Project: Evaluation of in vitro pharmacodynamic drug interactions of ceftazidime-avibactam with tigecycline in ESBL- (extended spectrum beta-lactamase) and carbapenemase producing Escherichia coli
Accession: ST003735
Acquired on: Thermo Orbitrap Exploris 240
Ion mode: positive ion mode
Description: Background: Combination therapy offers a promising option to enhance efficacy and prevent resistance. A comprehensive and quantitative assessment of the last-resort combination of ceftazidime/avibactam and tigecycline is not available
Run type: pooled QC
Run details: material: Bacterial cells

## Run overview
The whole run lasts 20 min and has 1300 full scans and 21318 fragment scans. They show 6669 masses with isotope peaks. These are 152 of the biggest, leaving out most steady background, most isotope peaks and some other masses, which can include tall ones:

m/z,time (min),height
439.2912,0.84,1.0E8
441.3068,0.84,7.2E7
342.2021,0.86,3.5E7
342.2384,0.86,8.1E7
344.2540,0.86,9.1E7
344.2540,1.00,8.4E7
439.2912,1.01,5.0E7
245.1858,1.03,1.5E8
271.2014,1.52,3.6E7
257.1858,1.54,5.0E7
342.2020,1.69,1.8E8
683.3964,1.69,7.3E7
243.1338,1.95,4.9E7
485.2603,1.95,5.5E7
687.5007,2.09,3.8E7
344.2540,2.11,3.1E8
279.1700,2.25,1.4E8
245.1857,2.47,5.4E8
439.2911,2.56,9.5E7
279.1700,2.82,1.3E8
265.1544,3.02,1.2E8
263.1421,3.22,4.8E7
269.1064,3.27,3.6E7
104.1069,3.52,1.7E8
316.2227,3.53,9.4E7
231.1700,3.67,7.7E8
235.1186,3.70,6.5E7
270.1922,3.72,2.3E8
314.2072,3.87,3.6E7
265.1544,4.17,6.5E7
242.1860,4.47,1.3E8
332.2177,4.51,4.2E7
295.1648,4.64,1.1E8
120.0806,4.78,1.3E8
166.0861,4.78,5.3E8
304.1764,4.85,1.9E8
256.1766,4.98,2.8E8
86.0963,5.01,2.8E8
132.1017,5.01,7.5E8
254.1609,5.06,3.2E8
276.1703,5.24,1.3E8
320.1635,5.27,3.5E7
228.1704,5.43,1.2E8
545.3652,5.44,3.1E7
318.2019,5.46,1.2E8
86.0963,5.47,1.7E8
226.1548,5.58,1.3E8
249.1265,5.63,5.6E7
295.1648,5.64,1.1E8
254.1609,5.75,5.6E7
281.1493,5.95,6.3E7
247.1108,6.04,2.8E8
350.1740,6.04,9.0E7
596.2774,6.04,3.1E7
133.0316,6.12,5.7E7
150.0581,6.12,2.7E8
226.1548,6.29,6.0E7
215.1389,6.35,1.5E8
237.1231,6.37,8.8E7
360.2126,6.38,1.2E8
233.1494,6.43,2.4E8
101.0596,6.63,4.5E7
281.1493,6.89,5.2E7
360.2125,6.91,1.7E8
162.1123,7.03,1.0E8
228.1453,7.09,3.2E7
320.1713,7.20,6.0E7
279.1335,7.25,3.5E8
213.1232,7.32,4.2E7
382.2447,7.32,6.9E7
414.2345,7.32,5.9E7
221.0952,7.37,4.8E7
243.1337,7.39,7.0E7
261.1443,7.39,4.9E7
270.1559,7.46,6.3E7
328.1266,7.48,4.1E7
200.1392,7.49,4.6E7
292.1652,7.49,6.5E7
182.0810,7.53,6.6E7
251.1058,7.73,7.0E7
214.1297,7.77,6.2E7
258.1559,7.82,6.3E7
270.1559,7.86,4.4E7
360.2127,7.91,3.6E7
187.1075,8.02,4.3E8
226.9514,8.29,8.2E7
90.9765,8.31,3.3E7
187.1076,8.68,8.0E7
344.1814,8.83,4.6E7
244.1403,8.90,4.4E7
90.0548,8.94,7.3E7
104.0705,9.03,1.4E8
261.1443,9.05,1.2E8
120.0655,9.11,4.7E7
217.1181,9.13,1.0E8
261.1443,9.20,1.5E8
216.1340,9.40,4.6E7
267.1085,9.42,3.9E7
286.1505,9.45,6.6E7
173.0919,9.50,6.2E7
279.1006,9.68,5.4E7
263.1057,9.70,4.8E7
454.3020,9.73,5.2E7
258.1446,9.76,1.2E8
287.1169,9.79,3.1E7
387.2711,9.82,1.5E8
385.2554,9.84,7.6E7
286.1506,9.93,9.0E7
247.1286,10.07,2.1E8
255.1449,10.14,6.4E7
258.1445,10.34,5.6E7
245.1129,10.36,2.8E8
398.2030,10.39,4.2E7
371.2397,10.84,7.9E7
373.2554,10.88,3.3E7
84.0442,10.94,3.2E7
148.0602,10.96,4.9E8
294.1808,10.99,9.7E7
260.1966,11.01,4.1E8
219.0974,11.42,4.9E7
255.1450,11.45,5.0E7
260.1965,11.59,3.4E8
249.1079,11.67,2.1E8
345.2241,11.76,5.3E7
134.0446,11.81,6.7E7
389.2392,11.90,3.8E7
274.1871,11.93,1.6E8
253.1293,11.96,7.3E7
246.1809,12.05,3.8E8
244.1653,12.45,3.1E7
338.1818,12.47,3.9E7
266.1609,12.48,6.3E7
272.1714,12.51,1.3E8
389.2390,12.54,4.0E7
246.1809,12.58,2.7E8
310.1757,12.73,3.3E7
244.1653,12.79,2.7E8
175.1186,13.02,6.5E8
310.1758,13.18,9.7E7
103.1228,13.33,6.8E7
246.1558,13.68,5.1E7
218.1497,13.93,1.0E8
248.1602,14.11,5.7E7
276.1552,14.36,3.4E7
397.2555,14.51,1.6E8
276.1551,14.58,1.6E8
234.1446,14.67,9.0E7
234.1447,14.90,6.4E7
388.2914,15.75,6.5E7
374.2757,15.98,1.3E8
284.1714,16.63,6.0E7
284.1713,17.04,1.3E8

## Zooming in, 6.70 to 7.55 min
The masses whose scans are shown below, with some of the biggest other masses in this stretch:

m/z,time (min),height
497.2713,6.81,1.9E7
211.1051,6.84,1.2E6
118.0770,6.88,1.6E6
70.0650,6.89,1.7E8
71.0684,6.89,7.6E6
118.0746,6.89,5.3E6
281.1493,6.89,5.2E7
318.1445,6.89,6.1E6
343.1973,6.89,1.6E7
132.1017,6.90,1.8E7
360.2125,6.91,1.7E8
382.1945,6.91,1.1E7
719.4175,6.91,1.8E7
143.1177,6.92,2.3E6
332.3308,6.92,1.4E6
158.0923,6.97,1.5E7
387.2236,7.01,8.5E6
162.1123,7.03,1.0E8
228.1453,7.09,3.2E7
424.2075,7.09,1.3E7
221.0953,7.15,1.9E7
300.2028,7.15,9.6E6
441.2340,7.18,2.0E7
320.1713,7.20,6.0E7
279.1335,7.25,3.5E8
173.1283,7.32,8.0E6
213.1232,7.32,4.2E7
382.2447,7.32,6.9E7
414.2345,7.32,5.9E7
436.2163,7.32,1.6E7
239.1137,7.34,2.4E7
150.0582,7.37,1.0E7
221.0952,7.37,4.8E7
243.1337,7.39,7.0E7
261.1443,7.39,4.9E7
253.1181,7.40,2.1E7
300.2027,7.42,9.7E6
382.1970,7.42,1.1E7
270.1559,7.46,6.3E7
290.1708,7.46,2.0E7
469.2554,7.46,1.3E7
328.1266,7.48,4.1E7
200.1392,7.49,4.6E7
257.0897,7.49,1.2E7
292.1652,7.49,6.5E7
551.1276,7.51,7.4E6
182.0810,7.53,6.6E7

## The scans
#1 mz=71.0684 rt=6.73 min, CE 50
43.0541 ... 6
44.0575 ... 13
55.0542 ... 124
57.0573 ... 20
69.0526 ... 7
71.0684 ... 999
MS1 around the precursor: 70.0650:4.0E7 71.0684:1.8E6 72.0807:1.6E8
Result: Composition C4H8N+; not identified further. The selected precursor is its M+1 isotope peak.

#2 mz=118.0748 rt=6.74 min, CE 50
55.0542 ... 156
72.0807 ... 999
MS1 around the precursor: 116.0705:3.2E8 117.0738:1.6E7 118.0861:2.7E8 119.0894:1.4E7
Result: By mass alone: 72.0807 C4H10N+, 55.0542 C4H7+. No formula scored well. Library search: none. The spectrum may be mixed.

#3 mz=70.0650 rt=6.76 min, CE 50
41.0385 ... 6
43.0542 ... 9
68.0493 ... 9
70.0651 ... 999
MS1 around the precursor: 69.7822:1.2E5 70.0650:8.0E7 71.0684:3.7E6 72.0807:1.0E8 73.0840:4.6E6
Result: Composition C4H8N+; not identified further.
Annotated peaks:
- 41.0385 = C3H5+ loss of CH3N
- 43.0542 = C3H7+ loss of HCN
- 70.0651 = precursor

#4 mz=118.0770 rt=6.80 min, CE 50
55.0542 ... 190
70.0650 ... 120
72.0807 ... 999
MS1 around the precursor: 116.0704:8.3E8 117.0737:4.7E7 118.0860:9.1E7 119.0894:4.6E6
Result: By mass alone: 55.0542 C4H7+. No formula scored well. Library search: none. The spectrum may be mixed.

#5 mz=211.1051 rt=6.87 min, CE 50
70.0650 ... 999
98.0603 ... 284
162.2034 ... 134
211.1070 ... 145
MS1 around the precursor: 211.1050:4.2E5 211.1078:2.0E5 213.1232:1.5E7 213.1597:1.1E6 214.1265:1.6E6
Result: Composition C8H16N2NaO3+; not identified further. Another ion of the same compound would help confirm this.
Annotated peaks:
- 70.0650 = C4H8N+
- 98.0603 = C5H8NO+
- 211.1070 = precursor

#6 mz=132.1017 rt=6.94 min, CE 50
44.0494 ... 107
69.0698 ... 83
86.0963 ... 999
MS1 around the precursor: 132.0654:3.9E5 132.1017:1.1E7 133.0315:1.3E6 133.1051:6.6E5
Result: [M+H]+ of C6H13NO2. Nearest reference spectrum Leucine, CC(C)CC(N)C(=O)O; the fit is partial, so an isomer is as likely. Alternative with the same formula: Norleucine (CCCCC(N)C(=O)O). Belongs to Carboxylic acids and derivatives.
Annotated peaks:
- 44.0494 = C2H6N+ loss of C4H8O2
- 69.0698 = C5H9+ loss of CH5NO2
- 86.0963 = C5H12N+ loss of CH2O2

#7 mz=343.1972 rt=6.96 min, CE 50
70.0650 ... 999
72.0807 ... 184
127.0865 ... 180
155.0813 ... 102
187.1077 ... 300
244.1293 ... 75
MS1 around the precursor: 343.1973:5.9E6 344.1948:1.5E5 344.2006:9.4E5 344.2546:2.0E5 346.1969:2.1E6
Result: Ion C15H27N4O5+, likely [M+H]+ of C15H26N4O5; structure open. Likely class: Polypeptides.
Annotated peaks:
- 70.0650 = C4H8N+
- 72.0807 = C4H10N+
- 127.0865 = C6H11N2O+
- 155.0813 = C7H11N2O2+
- 187.1077 = C8H15N2O3+
- 244.1293 = C10H18N3O4+ loss of C5H9NO
Possible structures for C15H26N4O5 [M+H]+ (probability):
- 0.23 CC(NC(=O)C1CCCN1C(=O)CNC(=O)C(N)C(C)C)C(=O)O (in silico)
- 0.77 none of these

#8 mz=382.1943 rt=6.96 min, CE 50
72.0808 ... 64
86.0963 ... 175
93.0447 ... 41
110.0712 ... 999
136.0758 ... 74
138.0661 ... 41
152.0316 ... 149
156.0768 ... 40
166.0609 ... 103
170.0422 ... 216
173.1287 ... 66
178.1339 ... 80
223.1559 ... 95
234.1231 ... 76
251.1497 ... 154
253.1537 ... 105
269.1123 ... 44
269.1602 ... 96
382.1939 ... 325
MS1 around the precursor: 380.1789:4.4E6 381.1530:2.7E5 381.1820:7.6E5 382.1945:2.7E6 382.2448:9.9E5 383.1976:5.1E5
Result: Ion C16H29N3NaO6+, likely [M+Na]+ of C16H29N3O6; structure open.
Annotated peaks:
- 72.0808 = C4H10N+
- 86.0963 = C5H12N+
- 93.0447 = C5H5N2+
- 110.0712 = C5H8N3+
- 136.0758 = C8H10NO+
- 138.0661 = C6H8N3O+
- 152.0316 = C5H7NNaO3+
- 156.0768 = C6H10N3O2+
- 166.0609 = C7H8N3O2+
- 170.0422 = C5H9NNaO4+
- 173.1287 = C8H17N2O2+
- 178.1339 = C10H16N3+
- 251.1497 = C11H23O6+
- 253.1537 = C13H21N2O3+
- 269.1123 = C12H17N2O5+
- 382.1939 = precursor
Possible structures for C16H29N3O6 [M+Na]+ (probability):
- 0.14 Ile-Val-Glu, CCC(C)C(N)C(=O)NC(C(=O)NC(CCC(=O)O)C(=O)O)C(C)C
- 0.09 Leu-Val-Glu, CC(C)CC(N)C(=O)NC(C(=O)NC(CCC(=O)O)C(=O)O)C(C)C
- 0.77 none of these

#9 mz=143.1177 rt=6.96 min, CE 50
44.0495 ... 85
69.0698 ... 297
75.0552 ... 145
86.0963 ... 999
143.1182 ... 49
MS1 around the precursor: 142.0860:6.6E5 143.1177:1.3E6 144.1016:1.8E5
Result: Composition C7H15N2O+; not identified further. Likely class: Carboxylic acids and derivatives.
Annotated peaks:
- 44.0495 = C2H6N+ loss of C5H9NO
- 69.0698 = C5H9+ loss of C2H6N2O
- 75.0552 = C2H7N2O+ loss of C5H8
- 86.0963 = C5H12N+ loss of C2H3NO
- 143.1182 = precursor

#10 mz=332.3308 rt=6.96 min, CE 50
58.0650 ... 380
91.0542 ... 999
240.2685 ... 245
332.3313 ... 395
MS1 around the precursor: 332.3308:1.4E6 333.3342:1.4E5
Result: [M]+ of C23H42N: Benzyl-dimethyl-tetradecylammonium, CCCCCCCCCCCCCC[N+](C)(C)Cc1ccccc1, or an isomer much like it. Likely class: Benzene and substituted derivatives.
Annotated peaks:
- 58.0650 = C3H8N+
- 91.0542 = C7H7+
- 240.2685 = C16H34N+ loss of C7H8
- 332.3313 = precursor

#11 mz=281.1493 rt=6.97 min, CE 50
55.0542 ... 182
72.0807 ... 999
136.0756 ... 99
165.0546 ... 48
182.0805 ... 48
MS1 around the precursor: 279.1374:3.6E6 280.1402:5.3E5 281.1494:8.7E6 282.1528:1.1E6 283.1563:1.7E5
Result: Neutral formula C14H20N2O4 ([M+H]+); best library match Val-Tyr, SMILES CC(C)C(N)C(=O)NC(Cc1ccc(O)cc1)C(=O)O. Compound class: Organic acids and derivatives > Carboxylic acids and derivatives.
Annotated peaks:
- 55.0542 = C4H7+
- 72.0807 = C4H10N+ valine immonium
- 136.0756 = C8H10NO+ tyrosine immonium
- 165.0546 = C9H9O3+ from *C(Cc1ccc(O)cc1)C(=O)O
- 182.0805 = C9H12NO3+ from *NC(Cc1ccc(O)cc1)C(=O)O

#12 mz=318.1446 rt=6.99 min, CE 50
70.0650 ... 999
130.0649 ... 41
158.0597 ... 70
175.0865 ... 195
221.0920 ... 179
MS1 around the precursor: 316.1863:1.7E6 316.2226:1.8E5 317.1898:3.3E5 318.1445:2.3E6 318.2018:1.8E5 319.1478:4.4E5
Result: Ion C16H20N3O4+, likely [M+H]+ of C16H19N3O4; structure open. Likely class: Carboxylic acids and derivatives.
Annotated peaks:
- 70.0650 = C4H8N+
- 130.0649 = C9H8N+
- 158.0597 = C10H8NO+
- 175.0865 = C10H11N2O+
- 221.0920 = C11H13N2O3+ loss of C5H7NO
Possible structures for C16H19N3O4 [M+H]+ (probability):
- 0.20 O=C(O)C(CC1C(=O)Nc2ccccc21)NC(=O)C1CCCN1 (in silico)
- 0.80 none of these

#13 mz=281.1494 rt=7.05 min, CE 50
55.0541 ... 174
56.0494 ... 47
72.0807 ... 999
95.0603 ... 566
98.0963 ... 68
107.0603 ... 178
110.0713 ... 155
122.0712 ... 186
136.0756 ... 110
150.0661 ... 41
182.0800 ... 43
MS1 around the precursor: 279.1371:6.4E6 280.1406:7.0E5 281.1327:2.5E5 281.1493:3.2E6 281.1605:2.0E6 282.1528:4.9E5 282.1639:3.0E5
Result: [M+H]+ of C14H20N2O4; probably Val-Tyr, CC(C)C(N)C(=O)NC(Cc1ccc(O)cc1)C(=O)O or a near isomer. Likely class: Carboxylic acids and derivatives.
Annotated peaks:
- 55.0541 = C4H7+
- 56.0494 = C3H6N+
- 72.0807 = C4H10N+
- 95.0603 = C5H7N2+
- 98.0963 = C6H12N+
- 107.0603 = C6H7N2+
- 136.0756 = C8H10NO+
Possible structures for C14H20N2O4 [M+H]+ (probability):
- 0.42 Val-Tyr, CC(C)C(N)C(=O)NC(Cc1ccc(O)cc1)C(=O)O
- 0.58 none of these

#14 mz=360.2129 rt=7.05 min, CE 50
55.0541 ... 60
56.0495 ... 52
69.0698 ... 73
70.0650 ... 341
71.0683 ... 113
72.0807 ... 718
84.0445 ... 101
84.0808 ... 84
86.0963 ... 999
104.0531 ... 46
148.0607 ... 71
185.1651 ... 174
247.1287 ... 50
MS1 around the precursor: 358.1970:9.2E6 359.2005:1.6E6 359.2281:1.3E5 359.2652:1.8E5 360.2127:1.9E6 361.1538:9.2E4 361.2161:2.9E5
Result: Appears at about the same time as scan 8, and together they fit one molecule, C16H29N3O6, as [M+Na]+ there and [M+H]+ here. Tentatively Ile-Val-Glu, CCC(C)C(N)C(=O)NC(C(=O)NC(CCC(=O)O)C(=O)O)C(C)C or a related isomer (C16H29N3O6, [M+H]+). Likely class: Polypeptides.
Annotated peaks:
- 55.0541 = C4H7+
- 56.0495 = C3H6N+
- 69.0698 = C5H9+
- 70.0650 = C4H8N+
- 72.0807 = C4H10N+
- 84.0445 = C4H6NO+
- 84.0808 = C5H10N+
- 86.0963 = C5H12N+
- 148.0607 = C5H10NO4+
- 185.1651 = C10H21N2O+
- 247.1287 = C10H19N2O5+
Possible structures for C16H29N3O6 [M+H]+ (probability):
- 0.41 Ile-Val-Glu, CCC(C)C(N)C(=O)NC(C(=O)NC(CCC(=O)O)C(=O)O)C(C)C
- 0.06 Leu-Val-Glu, CC(C)CC(N)C(=O)NC(C(=O)NC(CCC(=O)O)C(=O)O)C(C)C
- 0.04 Val-Ile-Glu, CCC(C)C(NC(=O)C(N)C(C)C)C(=O)NC(CCC(=O)O)C(=O)O
- 0.49 none of these

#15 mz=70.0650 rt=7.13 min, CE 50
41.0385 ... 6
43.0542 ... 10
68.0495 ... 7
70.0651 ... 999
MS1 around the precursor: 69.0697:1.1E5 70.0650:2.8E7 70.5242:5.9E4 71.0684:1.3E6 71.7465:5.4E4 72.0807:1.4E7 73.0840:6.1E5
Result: Composition C4H8N+; not identified further.
Annotated peaks:
- 41.0385 = C3H5+ loss of CH3N
- 43.0542 = C3H7+ loss of HCN
- 70.0651 = precursor

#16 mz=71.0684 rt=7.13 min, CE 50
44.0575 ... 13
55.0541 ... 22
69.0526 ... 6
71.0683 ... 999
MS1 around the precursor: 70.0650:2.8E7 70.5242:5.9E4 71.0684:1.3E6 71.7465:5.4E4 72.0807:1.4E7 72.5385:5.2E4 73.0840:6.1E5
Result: Composition C4H8N+; not identified further. The selected precursor is its M+1 isotope peak.

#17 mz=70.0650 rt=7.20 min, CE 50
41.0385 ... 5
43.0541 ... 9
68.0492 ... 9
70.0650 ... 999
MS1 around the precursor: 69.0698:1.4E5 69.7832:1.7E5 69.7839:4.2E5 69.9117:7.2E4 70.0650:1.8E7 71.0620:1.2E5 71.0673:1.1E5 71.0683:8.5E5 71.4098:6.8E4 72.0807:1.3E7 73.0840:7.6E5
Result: Composition C4H8N+; not identified further.
Annotated peaks:
- 41.0385 = C3H5+ loss of CH3N
- 43.0541 = C3H7+ loss of HCN
- 70.0650 = precursor

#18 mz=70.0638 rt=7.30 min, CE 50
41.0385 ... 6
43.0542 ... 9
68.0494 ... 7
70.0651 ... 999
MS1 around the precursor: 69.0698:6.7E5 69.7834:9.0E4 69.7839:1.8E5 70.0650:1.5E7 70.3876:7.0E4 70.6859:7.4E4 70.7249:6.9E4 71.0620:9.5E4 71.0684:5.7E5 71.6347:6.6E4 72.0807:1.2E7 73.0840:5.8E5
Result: Tentative composition C4H8N+.
Annotated peaks:
- 41.0385 = C3H5+ loss of CH3N
- 43.0542 = C3H7+ loss of HCN
- 70.0651 = precursor

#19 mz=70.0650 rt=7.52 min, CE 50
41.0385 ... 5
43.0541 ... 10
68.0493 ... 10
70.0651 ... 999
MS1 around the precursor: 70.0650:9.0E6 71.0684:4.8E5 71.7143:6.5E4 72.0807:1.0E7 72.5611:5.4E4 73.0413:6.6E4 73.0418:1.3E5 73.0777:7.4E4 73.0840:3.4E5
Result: Composition C4H8N+; not identified further. Possibly formed in the source.
Annotated peaks:
- 41.0385 = C3H5+ loss of CH3N
- 43.0541 = C3H7+ loss of HCN
- 70.0651 = precursor

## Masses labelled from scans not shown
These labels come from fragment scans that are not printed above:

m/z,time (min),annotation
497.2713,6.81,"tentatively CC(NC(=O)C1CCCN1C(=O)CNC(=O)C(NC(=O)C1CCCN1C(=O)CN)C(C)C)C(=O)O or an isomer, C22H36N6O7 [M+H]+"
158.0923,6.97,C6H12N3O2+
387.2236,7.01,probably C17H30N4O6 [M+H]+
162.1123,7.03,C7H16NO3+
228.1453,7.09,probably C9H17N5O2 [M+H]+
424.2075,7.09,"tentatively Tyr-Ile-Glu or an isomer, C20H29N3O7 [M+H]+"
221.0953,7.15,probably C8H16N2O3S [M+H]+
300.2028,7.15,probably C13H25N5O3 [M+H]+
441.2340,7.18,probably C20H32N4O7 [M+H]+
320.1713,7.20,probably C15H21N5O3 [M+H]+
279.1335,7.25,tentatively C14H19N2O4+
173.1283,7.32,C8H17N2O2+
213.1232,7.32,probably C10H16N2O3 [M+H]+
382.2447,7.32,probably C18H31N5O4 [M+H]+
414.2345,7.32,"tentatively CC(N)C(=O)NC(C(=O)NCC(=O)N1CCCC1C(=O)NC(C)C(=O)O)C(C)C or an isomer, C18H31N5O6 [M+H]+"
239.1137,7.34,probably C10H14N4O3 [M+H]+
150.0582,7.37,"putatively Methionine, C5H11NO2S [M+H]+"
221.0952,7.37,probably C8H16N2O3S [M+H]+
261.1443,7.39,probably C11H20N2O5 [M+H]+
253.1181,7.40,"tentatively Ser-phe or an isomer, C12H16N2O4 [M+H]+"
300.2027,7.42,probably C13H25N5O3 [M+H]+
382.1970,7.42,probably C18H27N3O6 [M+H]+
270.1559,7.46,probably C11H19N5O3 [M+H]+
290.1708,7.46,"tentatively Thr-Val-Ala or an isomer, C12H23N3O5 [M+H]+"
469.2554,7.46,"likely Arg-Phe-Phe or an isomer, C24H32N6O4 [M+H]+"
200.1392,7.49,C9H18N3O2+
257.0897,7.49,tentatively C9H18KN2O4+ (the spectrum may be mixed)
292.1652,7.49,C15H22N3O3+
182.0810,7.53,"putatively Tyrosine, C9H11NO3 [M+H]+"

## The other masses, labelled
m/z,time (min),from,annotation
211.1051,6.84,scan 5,probably C8H16N2NaO3+
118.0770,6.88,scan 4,unassigned
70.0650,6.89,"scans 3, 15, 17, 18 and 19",C4H8N+
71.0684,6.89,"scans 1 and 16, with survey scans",probably an isotope peak of 70.0650
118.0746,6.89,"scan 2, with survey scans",probably an isotope peak of 116.0704
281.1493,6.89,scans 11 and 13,"putatively Val-Tyr, C14H20N2O4 [M+H]+"
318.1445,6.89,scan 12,probably C16H19N3O4 [M+H]+
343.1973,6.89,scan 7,probably C15H26N4O5 [M+H]+
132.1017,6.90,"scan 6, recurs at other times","tentatively Leucine or an isomer, C6H13NO2 [M+H]+ (perhaps background, or a peak's tail)"
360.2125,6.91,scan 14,"tentatively Ile-Val-Glu or an isomer, C16H29N3O6 [M+H]+"
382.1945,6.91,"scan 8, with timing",probably [M+Na]+ of the molecule that gives 360.2125 (tentatively Ile-Val-Glu or an isomer)
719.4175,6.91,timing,probably [2M+H]+ of the molecule that gives 360.2125 (tentatively Ile-Val-Glu or an isomer)
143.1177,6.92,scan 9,C7H15N2O+
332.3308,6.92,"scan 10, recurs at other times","Benzyl-dimethyl-tetradecylammonium or an isomer, C23H42N [M]+, usually a lab contaminant (perhaps background, or a peak's tail)"
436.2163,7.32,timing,probably [M+Na]+ of the molecule that gives 414.2345 (C18H31N5O6)
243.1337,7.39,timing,probably [M+H-H2O]+ of the molecule that gives 261.1443 (C11H20N2O5)
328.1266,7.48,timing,probably [M+K]+ of the molecule that gives 290.1708 (tentatively Thr-Val-Ala or an isomer)
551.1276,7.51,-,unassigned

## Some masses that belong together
- At 6.91 min, 3 masses probably come from one molecule, tentatively Ile-Val-Glu or an isomer (C16H29N3O6): 360.2125 [M+H]+, 382.1945 [M+Na]+ and 719.4175 [2M+H]+.
- At 7.32 min, 2 masses probably come from one molecule, tentatively CC(N)C(=O)NC(C(=O)NCC(=O)N1CCCC1C(=O)NC(C)C(=O)O)C(C)C or an isomer (C18H31N5O6): 414.2345 [M+H]+ and 436.2163 [M+Na]+.
- At 7.39 min, 2 masses probably come from one molecule, C11H20N2O5: 261.1443 [M+H]+ and 243.1337 [M+H-H2O]+.
- At 7.46 min, 2 masses probably come from one molecule, tentatively Thr-Val-Ala or an isomer (C12H23N3O5): 290.1708 [M+H]+ and 328.1266 [M+K]+.